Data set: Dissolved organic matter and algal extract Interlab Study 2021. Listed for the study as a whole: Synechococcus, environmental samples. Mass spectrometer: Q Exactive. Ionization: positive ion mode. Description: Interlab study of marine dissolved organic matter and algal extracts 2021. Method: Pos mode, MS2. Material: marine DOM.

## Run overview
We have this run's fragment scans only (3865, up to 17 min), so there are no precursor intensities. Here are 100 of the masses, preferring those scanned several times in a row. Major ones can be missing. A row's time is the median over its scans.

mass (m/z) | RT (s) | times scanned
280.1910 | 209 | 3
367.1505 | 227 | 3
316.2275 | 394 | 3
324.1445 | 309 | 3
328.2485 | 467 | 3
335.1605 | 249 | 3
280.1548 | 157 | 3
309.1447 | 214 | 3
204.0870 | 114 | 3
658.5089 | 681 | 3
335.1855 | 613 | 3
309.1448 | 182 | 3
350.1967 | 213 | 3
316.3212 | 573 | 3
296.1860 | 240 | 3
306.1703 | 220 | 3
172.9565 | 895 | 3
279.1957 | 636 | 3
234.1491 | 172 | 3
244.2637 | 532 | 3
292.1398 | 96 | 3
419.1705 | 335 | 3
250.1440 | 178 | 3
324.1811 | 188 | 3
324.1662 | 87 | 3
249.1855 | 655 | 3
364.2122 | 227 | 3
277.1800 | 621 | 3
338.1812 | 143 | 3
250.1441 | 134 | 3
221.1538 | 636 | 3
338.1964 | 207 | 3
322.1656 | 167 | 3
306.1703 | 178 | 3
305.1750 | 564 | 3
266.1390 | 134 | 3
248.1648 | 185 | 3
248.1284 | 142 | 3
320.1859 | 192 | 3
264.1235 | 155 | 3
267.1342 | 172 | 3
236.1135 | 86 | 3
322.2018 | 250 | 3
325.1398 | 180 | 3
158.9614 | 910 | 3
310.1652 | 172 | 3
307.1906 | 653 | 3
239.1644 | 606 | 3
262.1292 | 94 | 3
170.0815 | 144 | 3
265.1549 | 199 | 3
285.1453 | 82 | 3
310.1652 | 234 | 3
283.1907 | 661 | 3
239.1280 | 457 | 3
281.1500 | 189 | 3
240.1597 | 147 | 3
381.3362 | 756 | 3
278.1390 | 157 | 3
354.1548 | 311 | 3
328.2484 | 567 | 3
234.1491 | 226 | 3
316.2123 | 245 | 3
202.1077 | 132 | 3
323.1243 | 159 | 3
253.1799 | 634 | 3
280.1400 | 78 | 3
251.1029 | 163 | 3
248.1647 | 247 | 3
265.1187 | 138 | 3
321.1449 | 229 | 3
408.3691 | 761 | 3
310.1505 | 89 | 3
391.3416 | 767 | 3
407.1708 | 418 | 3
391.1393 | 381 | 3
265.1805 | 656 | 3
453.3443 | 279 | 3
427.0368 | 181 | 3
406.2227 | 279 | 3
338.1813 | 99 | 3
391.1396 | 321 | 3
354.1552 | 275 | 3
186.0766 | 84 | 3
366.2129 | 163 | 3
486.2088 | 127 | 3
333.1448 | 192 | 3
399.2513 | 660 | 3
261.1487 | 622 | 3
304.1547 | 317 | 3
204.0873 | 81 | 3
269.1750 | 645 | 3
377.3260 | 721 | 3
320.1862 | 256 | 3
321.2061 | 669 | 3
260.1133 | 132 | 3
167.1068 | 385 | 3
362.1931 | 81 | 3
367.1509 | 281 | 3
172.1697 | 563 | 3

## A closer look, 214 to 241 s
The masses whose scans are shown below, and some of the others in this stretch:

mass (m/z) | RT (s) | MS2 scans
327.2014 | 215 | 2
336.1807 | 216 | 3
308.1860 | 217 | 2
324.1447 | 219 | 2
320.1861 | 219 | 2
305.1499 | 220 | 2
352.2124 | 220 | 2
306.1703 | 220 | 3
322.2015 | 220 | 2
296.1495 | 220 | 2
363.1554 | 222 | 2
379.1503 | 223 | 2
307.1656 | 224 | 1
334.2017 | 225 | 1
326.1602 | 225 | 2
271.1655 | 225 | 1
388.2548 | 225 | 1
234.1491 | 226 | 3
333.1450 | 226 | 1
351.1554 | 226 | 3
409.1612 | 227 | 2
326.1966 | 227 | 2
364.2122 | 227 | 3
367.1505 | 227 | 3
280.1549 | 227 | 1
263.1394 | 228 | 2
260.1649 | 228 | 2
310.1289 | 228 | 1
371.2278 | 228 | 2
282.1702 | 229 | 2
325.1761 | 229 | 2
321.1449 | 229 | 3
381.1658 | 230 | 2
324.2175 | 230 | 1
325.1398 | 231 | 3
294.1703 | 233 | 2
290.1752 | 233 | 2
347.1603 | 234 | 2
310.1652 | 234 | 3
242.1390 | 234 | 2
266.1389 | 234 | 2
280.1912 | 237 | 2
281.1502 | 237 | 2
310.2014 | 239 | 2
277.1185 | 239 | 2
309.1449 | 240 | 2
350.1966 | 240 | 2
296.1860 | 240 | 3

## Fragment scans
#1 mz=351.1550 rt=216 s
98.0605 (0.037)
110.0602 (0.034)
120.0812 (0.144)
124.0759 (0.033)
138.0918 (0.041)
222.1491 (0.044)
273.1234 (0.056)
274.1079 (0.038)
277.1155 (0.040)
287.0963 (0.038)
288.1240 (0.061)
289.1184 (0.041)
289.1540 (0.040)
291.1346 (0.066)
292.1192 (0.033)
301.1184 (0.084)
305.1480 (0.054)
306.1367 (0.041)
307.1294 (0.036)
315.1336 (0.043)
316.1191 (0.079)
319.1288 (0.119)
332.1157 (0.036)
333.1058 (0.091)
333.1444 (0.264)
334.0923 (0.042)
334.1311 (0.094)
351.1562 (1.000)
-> Composition C17H23N2O6+; not identified further.
Peaks:
- m/z 351.1562 precursor
- m/z 334.1311 C17H20NO6+
- m/z 333.1444 C17H21N2O5+
- m/z 319.1288 C16H19N2O5+
- m/z 316.1191 C17H18NO5+
- m/z 315.1336 C17H19N2O4+
- m/z 307.1294 C15H19N2O5+
- m/z 301.1184 C16H17N2O4+
- m/z 292.1192 C15H18NO5+
- m/z 291.1346 C15H19N2O4+
- m/z 289.1184 C15H17N2O4+
- m/z 288.1240 C16H18NO4+
- m/z 274.1079 C15H16NO4+
- m/z 273.1234 C15H17N2O3+
- m/z 222.1491 C13H20NO2+
- m/z 138.0918 C8H12NO+
- m/z 124.0759 C7H10NO+
- m/z 120.0812 C8H10N+
- m/z 110.0602 C6H8NO+
- m/z 98.0605 C5H8NO+

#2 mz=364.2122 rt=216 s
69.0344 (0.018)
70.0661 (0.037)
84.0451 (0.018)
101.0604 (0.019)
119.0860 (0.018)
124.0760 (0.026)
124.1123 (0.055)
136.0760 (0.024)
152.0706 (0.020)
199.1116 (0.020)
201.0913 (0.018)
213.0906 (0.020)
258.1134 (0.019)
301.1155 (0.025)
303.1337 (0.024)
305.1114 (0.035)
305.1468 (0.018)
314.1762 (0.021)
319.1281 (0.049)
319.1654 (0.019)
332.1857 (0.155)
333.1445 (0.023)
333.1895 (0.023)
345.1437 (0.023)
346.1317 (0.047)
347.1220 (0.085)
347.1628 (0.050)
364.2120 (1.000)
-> C20H30NO5+; most likely C20H29NO5 as [M+H]+. No structure assigned. A better scan would help confirm this.
Peaks:
- m/z 364.2120 precursor
- m/z 332.1857 C19H26NO4+
- m/z 314.1762 C19H24NO3+
- m/z 201.0913 C13H13O2+
- m/z 199.1116 C14H15O+
- m/z 152.0706 C8H10NO2+
- m/z 136.0760 C8H10NO+
- m/z 124.1123 C8H14N+
- m/z 124.0760 C7H10NO+
- m/z 119.0860 C9H11+
- m/z 101.0604 C5H9O2+
- m/z 84.0451 C4H6NO+
- m/z 70.0661 C4H8N+
- m/z 69.0344 C4H5O+

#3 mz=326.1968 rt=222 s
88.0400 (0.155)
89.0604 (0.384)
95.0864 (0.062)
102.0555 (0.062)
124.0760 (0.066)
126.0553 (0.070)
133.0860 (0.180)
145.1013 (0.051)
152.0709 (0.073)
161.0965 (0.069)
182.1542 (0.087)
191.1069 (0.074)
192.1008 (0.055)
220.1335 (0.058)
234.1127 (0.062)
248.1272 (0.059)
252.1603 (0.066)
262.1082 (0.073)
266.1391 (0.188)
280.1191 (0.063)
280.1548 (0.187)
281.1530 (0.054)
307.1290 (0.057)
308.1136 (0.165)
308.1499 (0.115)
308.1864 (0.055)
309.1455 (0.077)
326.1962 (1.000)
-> Tentative composition C17H28NO5+.
Peaks:
- m/z 326.1962 precursor
- m/z 308.1864 C17H26NO4+
- m/z 280.1548 C15H22NO4+
- m/z 266.1391 C14H20NO4+
- m/z 252.1603 C14H22NO3+
- m/z 220.1335 C13H18NO2+
- m/z 191.1069 C12H15O2+
- m/z 182.1542 C11H20NO+
- m/z 161.0965 C11H13O+
- m/z 152.0709 C8H10NO2+
- m/z 145.1013 C11H13+
- m/z 126.0553 C6H8NO2+
- m/z 124.0760 C7H10NO+
- m/z 102.0555 C4H8NO2+
- m/z 95.0864 C7H11+
- m/z 88.0400 C3H6NO2+

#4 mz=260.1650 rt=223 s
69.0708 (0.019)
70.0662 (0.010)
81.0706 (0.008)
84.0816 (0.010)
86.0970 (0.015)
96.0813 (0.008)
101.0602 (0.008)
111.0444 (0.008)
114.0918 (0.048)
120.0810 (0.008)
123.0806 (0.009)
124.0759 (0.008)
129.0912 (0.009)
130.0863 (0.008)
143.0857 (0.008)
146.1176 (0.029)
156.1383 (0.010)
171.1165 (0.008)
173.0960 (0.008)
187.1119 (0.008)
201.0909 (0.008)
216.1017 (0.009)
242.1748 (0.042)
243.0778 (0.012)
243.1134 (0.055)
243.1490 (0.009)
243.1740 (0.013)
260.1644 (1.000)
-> Composition C16H22NO2+; not identified further. A better scan would help confirm this.
Peaks:
- m/z 260.1644 precursor
- m/z 216.1017 C13H14NO2+
- m/z 201.0909 C13H13O2+
- m/z 187.1119 C13H15O+
- m/z 173.0960 C12H13O+
- m/z 171.1165 C13H15+
- m/z 156.1383 C9H18NO+
- m/z 146.1176 C7H16NO2+
- m/z 143.0857 C11H11+
- m/z 130.0863 C6H12NO2+
- m/z 129.0912 C7H13O2+
- m/z 124.0759 C7H10NO+
- m/z 120.0810 C8H10N+
- m/z 114.0918 C6H12NO+
- m/z 111.0444 C6H7O2+
- m/z 101.0602 C5H9O2+
- m/z 96.0813 C6H10N+
- m/z 86.0970 C5H12N+
- m/z 84.0816 C5H10N+
- m/z 81.0706 C6H9+
- m/z 70.0662 C4H8N+
- m/z 69.0708 C5H9+

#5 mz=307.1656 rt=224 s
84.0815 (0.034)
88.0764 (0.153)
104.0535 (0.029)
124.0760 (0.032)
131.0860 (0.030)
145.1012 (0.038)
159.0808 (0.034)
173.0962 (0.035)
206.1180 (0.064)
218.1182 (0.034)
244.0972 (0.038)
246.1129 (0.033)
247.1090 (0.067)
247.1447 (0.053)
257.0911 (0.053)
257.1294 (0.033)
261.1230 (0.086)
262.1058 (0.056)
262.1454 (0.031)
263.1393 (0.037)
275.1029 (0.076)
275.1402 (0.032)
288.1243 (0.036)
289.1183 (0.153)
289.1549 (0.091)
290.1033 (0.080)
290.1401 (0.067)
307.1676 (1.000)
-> Tentative composition C16H23N2O4+.
Peaks:
- m/z 307.1676 precursor
- m/z 290.1401 C16H20NO4+
- m/z 289.1549 C16H21N2O3+
- m/z 275.1402 C15H19N2O3+
- m/z 263.1393 C14H19N2O3+
- m/z 262.1454 C15H20NO3+
- m/z 261.1230 C14H17N2O3+
- m/z 257.1294 C15H17N2O2+
- m/z 247.1447 C14H19N2O2+
- m/z 247.1090 C13H15N2O3+
- m/z 246.1129 C14H16NO3+
- m/z 244.0972 C14H14NO3+
- m/z 218.1182 C13H16NO2+
- m/z 206.1180 C12H16NO2+
- m/z 173.0962 C12H13O+
- m/z 159.0808 C11H11O+
- m/z 145.1012 C11H13+
- m/z 131.0860 C10H11+
- m/z 124.0760 C7H10NO+
- m/z 88.0764 C4H10NO+
- m/z 84.0815 C5H10N+

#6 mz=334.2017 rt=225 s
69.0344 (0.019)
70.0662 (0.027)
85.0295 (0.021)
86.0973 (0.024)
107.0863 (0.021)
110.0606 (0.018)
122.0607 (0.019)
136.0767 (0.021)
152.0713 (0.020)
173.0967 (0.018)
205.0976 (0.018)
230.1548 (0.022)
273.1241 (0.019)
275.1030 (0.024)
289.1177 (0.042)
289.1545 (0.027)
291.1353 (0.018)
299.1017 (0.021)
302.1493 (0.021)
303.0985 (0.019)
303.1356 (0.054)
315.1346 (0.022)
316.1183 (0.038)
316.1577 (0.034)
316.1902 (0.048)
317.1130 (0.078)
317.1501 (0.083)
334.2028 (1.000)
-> Tentative composition C19H28NO4+. A better scan would help confirm this.

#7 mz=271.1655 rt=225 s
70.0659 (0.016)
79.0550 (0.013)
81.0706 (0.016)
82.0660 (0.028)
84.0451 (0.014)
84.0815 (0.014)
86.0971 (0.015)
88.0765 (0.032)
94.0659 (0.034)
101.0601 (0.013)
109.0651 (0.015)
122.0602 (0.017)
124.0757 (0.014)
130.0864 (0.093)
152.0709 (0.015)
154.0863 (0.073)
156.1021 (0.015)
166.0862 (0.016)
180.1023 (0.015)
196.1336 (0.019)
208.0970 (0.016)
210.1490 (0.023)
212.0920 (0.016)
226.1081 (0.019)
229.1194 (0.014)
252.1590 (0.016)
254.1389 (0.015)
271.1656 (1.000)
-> Tentative composition C13H23N2O4+.
Peaks:
- m/z 271.1656 precursor
- m/z 254.1389 C13H20NO4+
- m/z 229.1194 C10H17N2O4+
- m/z 226.1081 C11H16NO4+
- m/z 212.0920 C10H14NO4+
- m/z 210.1490 C12H20NO2+
- m/z 208.0970 C11H14NO3+
- m/z 196.1336 C11H18NO2+
- m/z 180.1023 C10H14NO2+
- m/z 166.0862 C9H12NO2+
- m/z 156.1021 C8H14NO2+
- m/z 154.0863 C8H12NO2+
- m/z 152.0709 C8H10NO2+
- m/z 130.0864 C6H12NO2+
- m/z 124.0757 C7H10NO+
- m/z 122.0602 C7H8NO+
- m/z 109.0651 C7H9O+
- m/z 101.0601 C5H9O2+
- m/z 94.0659 C6H8N+
- m/z 88.0765 C4H10NO+
- m/z 86.0971 C5H12N+
- m/z 84.0815 C5H10N+
- m/z 84.0451 C4H6NO+
- m/z 82.0660 C5H8N+
- m/z 81.0706 C6H9+
- m/z 79.0550 C6H7+
- m/z 70.0659 C4H8N+

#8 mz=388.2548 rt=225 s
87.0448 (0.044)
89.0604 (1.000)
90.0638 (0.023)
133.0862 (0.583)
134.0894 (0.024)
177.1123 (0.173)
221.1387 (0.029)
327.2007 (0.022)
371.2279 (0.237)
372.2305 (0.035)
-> Best structure, with high confidence: Octaethylene glycol, OCCOCCOCCOCCOCCOCCOCCOCCO (C16H34O9, [M+NH4]+). Class: Organooxygen compounds.
Ranked candidates for C16H34O9 [M+NH4]+:
- 90% Octaethylene glycol, OCCOCCOCCOCCOCCOCCOCCOCCO
- 10% not listed
Peaks:
- m/z 371.2279 C16H35O9+
- m/z 177.1123 C8H17O4+ from *CCOCCOCCOCCO
- m/z 89.0604 C4H9O2+ from *CCOCCO
- m/z 87.0448 C4H7O2+

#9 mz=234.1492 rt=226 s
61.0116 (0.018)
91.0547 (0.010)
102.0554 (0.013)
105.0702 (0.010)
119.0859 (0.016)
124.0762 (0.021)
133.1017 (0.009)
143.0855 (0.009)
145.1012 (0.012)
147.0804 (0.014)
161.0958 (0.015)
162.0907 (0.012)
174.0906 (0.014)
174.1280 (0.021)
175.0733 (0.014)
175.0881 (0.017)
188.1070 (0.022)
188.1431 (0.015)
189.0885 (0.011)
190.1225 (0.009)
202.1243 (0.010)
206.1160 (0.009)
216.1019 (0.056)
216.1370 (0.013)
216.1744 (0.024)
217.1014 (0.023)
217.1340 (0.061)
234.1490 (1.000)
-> Tentative composition C14H20NO2+.

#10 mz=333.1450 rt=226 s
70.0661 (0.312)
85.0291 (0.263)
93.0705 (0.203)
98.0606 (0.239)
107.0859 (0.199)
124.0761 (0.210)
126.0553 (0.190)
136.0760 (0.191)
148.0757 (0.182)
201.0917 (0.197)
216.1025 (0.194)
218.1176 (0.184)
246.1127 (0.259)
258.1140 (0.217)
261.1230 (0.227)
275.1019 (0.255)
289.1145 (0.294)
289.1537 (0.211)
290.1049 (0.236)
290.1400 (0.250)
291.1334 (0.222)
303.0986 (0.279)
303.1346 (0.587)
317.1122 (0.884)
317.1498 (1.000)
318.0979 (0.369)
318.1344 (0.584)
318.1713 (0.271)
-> Tentative composition C17H21N2O5+. Another ion of the same compound would help confirm this.
Peaks:
- m/z 303.1346 C16H19N2O4+
- m/z 303.0986 C15H15N2O5+
- m/z 291.1334 C15H19N2O4+
- m/z 290.1400 C16H20NO4+
- m/z 290.1049 C15H16NO5+
- m/z 261.1230 C14H17N2O3+
- m/z 258.1140 C15H16NO3+
- m/z 246.1127 C14H16NO3+
- m/z 218.1176 C13H16NO2+
- m/z 216.1025 C13H14NO2+
- m/z 201.0917 C13H13O2+
- m/z 148.0757 C9H10NO+
- m/z 136.0760 C8H10NO+
- m/z 126.0553 C6H8NO2+
- m/z 124.0761 C7H10NO+
- m/z 107.0859 C8H11+
- m/z 98.0606 C5H8NO+
- m/z 93.0705 C7H9+
- m/z 85.0291 C4H5O2+
- m/z 70.0661 C4H8N+

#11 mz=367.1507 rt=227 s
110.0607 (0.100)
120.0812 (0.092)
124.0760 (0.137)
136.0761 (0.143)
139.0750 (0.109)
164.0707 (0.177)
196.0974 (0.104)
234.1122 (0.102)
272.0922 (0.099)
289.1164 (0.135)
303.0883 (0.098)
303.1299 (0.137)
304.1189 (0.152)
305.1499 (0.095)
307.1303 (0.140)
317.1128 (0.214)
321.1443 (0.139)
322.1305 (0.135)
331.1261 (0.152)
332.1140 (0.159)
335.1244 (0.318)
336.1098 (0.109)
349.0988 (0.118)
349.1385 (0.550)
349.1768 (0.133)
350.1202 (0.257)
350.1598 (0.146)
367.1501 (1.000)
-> Composition C17H23N2O7+; not identified further.
Peaks:
- m/z 367.1501 precursor
- m/z 336.1098 C16H18NO7+
- m/z 335.1244 C16H19N2O6+
- m/z 332.1140 C17H18NO6+
- m/z 322.1305 C16H20NO6+
- m/z 321.1443 C16H21N2O5+
- m/z 317.1128 C16H17N2O5+
- m/z 307.1303 C15H19N2O5+
- m/z 305.1499 C16H21N2O4+
- m/z 304.1189 C16H18NO5+
- m/z 303.0883 C16H15O6+
- m/z 289.1164 C12H19NO7+•
- m/z 272.0922 C15H14NO4+
- m/z 234.1122 C13H16NO3+
- m/z 196.0974 C10H14NO3+
- m/z 164.0707 C9H10NO2+
- m/z 139.0750 C8H11O2+
- m/z 136.0761 C8H10NO+
- m/z 124.0760 C7H10NO+
- m/z 120.0812 C8H10N+
- m/z 110.0607 C6H8NO+

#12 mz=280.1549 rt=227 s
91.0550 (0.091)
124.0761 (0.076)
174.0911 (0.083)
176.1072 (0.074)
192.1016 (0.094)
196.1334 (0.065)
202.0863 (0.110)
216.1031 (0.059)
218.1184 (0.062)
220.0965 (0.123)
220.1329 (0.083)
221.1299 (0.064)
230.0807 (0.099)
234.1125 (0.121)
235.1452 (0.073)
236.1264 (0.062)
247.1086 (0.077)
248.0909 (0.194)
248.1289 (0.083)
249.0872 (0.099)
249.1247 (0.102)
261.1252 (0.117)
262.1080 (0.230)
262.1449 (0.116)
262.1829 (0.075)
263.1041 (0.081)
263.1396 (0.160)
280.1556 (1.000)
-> Tentative composition C15H22NO4+.
Peaks:
- m/z 280.1556 precursor
- m/z 262.1449 C15H20NO3+
- m/z 248.1289 C14H18NO3+
- m/z 234.1125 C13H16NO3+
- m/z 220.1329 C13H18NO2+
- m/z 220.0965 C12H14NO3+
- m/z 218.1184 C13H16NO2+
- m/z 216.1031 C13H14NO2+
- m/z 202.0863 C12H12NO2+
- m/z 196.1334 C11H18NO2+
- m/z 192.1016 C11H14NO2+
- m/z 176.1072 C11H14NO+
- m/z 174.0911 C11H12NO+
- m/z 124.0761 C7H10NO+
- m/z 91.0550 C7H7+

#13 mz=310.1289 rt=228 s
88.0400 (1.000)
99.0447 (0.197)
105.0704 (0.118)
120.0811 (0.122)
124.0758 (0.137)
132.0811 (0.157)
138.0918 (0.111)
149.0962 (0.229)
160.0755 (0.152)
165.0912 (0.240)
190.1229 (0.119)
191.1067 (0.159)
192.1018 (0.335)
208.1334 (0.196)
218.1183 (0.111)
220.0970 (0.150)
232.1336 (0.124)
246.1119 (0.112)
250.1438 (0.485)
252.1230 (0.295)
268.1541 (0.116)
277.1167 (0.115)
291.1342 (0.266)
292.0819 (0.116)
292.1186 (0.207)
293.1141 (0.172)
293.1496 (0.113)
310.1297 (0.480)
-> C15H20NO6+; most likely C15H19NO6 as [M+H]+. No structure assigned.
Peaks:
- m/z 310.1297 precursor
- m/z 292.1186 C15H18NO5+
- m/z 252.1230 C13H18NO4+
- m/z 232.1336 C14H18NO2+
- m/z 220.0970 C12H14NO3+
- m/z 218.1183 C13H16NO2+
- m/z 208.1334 C12H18NO2+
- m/z 192.1018 C11H14NO2+
- m/z 191.1067 C12H15O2+
- m/z 190.1229 C12H16NO+
- m/z 165.0912 C10H13O2+
- m/z 160.0755 C10H10NO+
- m/z 149.0962 C10H13O+
- m/z 138.0918 C8H12NO+
- m/z 132.0811 C9H10N+
- m/z 124.0758 C7H10NO+
- m/z 120.0811 C8H10N+
- m/z 105.0704 C8H9+
- m/z 99.0447 C5H7O2+
- m/z 88.0400 C3H6NO2+

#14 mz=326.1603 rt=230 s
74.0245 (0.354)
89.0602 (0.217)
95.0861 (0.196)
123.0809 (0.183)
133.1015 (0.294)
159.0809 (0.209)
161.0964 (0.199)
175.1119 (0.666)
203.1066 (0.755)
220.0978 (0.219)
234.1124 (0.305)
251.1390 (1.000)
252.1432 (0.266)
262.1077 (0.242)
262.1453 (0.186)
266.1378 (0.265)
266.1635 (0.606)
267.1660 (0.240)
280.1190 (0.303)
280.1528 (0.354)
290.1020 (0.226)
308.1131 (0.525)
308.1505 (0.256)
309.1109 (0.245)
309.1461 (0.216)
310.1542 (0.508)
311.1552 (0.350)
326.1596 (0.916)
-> C16H24NO6+; most likely C16H23NO6 as [M+H]+. No structure assigned.
Peaks:
- m/z 326.1596 precursor
- m/z 308.1505 C16H22NO5+
- m/z 280.1190 C14H18NO5+
- m/z 262.1453 C15H20NO3+
- m/z 262.1077 C14H16NO4+
- m/z 234.1124 C13H16NO3+
- m/z 220.0978 C12H14NO3+
- m/z 203.1066 C13H15O2+
- m/z 175.1119 C12H15O+
- m/z 161.0964 C11H13O+
- m/z 159.0809 C11H11O+
- m/z 95.0861 C7H11+
- m/z 89.0602 C4H9O2+
- m/z 74.0245 C2H4NO2+

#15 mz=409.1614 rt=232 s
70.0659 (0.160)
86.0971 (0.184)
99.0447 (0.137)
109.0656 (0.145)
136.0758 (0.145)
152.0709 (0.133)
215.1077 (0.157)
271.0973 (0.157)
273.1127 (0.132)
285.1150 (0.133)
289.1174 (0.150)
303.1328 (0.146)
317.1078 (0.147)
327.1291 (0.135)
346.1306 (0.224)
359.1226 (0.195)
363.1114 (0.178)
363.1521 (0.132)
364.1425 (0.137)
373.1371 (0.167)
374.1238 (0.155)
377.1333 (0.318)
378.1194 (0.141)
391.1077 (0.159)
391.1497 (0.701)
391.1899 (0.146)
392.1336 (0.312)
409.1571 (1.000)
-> Candidate ion formulas, none certain: C20H26FN2O4S+, score 0.77. Top candidate: [M+H]+ of C20H25FN2O4S. If C20H26FN2O4S+: peaks explained: 392.1336 C20H23FNO4S+, 391.1497 C20H24FN2O3S+, 378.1194 C19H21FNO4S+, 377.1333 C19H22FN2O3S+, 374.1238 C20H21FNO3S+, 359.1226 C19H20FN2O2S+, 303.1328 C17H20FN2S+, 289.1174 C16H18FN2S+, 285.1150 C14H21O4S+, 152.0709 C8H10NO2+, 136.0758 C8H10NO+, 99.0447 C5H7O2+, 86.0971 C5H12N+, 70.0659 C4H8N+. Precursor loses CH5N to 378.1194, H2O + NH3 to 374.1238, CH3NO to 364.1425.

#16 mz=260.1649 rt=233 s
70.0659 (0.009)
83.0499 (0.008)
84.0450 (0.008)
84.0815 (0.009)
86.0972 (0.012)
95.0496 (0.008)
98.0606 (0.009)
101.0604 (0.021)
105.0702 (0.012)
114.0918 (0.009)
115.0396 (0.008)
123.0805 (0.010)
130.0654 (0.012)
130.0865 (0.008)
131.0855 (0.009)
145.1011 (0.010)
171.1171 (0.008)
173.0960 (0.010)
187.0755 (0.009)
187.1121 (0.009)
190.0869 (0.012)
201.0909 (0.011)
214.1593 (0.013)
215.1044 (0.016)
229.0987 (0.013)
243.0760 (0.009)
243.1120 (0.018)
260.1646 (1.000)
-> Composition C16H22NO2+; not identified further.
Peaks:
- m/z 260.1646 precursor
- m/z 214.1593 C15H20N+
- m/z 201.0909 C13H13O2+
- m/z 190.0869 C11H12NO2+
- m/z 187.1121 C13H15O+
- m/z 187.0755 C12H11O2+
- m/z 173.0960 C12H13O+
- m/z 171.1171 C13H15+
- m/z 145.1011 C11H13+
- m/z 131.0855 C10H11+
- m/z 130.0865 C6H12NO2+
- m/z 130.0654 C9H8N+
- m/z 114.0918 C6H12NO+
- m/z 105.0702 C8H9+
- m/z 101.0604 C5H9O2+
- m/z 98.0606 C5H8NO+
- m/z 95.0496 C6H7O+
- m/z 86.0972 C5H12N+
- m/z 84.0815 C5H10N+
- m/z 84.0450 C4H6NO+
- m/z 83.0499 C5H7O+
- m/z 70.0659 C4H8N+

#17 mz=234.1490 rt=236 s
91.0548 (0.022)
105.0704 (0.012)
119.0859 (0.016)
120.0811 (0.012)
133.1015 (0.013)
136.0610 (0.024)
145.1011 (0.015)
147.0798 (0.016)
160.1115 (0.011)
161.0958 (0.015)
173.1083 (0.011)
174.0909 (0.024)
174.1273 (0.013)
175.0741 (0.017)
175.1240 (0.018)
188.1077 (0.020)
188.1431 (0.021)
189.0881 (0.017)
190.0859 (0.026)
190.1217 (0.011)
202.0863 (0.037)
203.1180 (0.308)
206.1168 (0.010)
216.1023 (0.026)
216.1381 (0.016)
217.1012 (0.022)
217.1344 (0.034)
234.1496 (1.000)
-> Tentative composition C14H20NO2+. A better scan would help confirm this.

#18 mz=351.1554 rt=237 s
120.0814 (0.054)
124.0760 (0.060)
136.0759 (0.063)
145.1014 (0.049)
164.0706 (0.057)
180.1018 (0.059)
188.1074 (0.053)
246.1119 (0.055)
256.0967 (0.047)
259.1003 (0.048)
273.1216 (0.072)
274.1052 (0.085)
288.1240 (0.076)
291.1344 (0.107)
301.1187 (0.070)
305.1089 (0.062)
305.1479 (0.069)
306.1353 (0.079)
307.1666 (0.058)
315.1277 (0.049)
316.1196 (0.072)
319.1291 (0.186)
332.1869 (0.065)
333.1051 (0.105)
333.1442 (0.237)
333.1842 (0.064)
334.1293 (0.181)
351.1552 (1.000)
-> Composition C17H23N2O6+; not identified further.
Peaks:
- m/z 351.1552 precursor
- m/z 334.1293 C17H20NO6+
- m/z 333.1442 C17H21N2O5+
- m/z 319.1291 C16H19N2O5+
- m/z 316.1196 C17H18NO5+
- m/z 307.1666 C16H23N2O4+
- m/z 306.1353 C16H20NO5+
- m/z 301.1187 C16H17N2O4+
- m/z 291.1344 C15H19N2O4+
- m/z 288.1240 C16H18NO4+
- m/z 273.1216 C12H19NO6+•
- m/z 256.0967 C15H14NO3+
- m/z 246.1119 C14H16NO3+
- m/z 188.1074 C12H14NO+
- m/z 180.1018 C10H14NO2+
- m/z 164.0706 C9H10NO2+
- m/z 145.1014 C11H13+
- m/z 136.0759 C8H10NO+
- m/z 124.0760 C7H10NO+
- m/z 120.0814 C8H10N+

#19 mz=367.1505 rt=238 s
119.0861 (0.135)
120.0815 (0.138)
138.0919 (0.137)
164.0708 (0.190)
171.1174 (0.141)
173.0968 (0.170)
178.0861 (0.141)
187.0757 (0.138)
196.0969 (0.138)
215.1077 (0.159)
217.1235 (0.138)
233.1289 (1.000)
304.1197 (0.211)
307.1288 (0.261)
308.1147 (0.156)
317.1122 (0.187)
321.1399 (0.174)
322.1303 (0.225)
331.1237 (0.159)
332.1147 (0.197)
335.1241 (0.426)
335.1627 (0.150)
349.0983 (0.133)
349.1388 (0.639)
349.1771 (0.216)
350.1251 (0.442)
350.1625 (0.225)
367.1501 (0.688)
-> C17H23N2O7+; most likely C17H22N2O7 as [M+H]+. No structure assigned.
Peaks:
- m/z 367.1501 precursor
- m/z 350.1251 C17H20NO7+
- m/z 349.1388 C17H21N2O6+
- m/z 335.1241 C16H19N2O6+
- m/z 332.1147 C17H18NO6+
- m/z 322.1303 C16H20NO6+
- m/z 308.1147 C15H18NO6+
- m/z 307.1288 C15H19N2O5+
- m/z 304.1197 C16H18NO5+
- m/z 233.1289 C13H17N2O2+
- m/z 217.1235 C14H17O2+
- m/z 215.1077 C14H15O2+
- m/z 196.0969 C10H14NO3+
- m/z 187.0757 C12H11O2+
- m/z 178.0861 C10H12NO2+
- m/z 173.0968 C12H13O+
- m/z 171.1174 C13H15+
- m/z 164.0708 C9H10NO2+
- m/z 138.0919 C8H12NO+
- m/z 120.0815 C8H10N+
- m/z 119.0861 C9H11+

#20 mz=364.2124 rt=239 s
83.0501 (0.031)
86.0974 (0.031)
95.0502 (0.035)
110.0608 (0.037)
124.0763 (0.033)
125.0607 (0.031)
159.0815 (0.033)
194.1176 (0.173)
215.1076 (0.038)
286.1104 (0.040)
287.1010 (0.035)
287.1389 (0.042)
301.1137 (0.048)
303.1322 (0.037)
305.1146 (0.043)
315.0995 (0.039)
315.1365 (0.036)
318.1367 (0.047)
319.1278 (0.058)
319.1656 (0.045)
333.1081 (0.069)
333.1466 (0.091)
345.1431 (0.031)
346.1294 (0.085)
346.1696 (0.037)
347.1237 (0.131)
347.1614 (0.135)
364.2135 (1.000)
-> Tentative composition C20H30NO5+. A better scan would help confirm this.

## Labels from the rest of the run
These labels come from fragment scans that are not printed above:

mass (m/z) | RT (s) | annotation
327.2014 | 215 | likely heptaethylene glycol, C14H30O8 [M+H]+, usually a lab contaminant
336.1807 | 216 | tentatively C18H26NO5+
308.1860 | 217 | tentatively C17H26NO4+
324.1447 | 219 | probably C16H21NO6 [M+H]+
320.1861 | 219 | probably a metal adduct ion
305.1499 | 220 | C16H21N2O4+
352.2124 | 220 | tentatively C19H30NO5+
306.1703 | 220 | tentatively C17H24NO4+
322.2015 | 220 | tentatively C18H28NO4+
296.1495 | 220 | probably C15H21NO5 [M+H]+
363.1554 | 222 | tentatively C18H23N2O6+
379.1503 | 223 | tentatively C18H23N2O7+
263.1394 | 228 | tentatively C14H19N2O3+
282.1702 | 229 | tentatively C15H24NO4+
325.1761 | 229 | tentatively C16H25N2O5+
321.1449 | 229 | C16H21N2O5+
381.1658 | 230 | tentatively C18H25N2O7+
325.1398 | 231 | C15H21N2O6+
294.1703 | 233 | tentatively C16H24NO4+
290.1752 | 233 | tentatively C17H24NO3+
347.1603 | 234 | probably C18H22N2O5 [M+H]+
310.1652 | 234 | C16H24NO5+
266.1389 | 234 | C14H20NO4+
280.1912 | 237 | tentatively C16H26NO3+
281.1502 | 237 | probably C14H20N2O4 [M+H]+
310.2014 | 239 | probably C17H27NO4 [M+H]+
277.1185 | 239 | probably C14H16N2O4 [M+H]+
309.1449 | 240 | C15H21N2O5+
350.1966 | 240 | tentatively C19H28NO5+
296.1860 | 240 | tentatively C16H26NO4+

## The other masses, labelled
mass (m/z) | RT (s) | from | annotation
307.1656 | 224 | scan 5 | tentatively C16H23N2O4+
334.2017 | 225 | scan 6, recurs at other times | tentatively C19H28NO4+ (perhaps background, or a peak's tail)
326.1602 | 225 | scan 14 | probably C16H23NO6 [M+H]+
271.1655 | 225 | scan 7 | tentatively C13H23N2O4+
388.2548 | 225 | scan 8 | Octaethylene glycol, C16H34O9 [M+NH4]+, usually a lab contaminant
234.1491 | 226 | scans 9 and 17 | tentatively C14H20NO2+
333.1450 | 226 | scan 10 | tentatively C17H21N2O5+
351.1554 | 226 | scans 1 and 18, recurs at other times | C17H23N2O6+ (perhaps background, or a peak's tail)
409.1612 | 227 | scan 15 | unknown
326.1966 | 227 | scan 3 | tentatively C17H28NO5+
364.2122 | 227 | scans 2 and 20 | probably C20H29NO5 [M+H]+
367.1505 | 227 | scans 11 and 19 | probably C17H22N2O7 [M+H]+
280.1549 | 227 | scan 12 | tentatively C15H22NO4+
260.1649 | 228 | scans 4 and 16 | probably C16H22NO2+
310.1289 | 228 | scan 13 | probably C15H19NO6 [M+H]+
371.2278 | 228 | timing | probably [M+H]+ of the molecule that gives 388.2548 (Octaethylene glycol), usually a lab contaminant
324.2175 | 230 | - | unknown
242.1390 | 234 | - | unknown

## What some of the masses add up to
- At 225 s, 2 masses probably come from one molecule, Octaethylene glycol (C16H34O9), usually a lab contaminant: 388.2548 [M+NH4]+ and 371.2278 [M+H]+.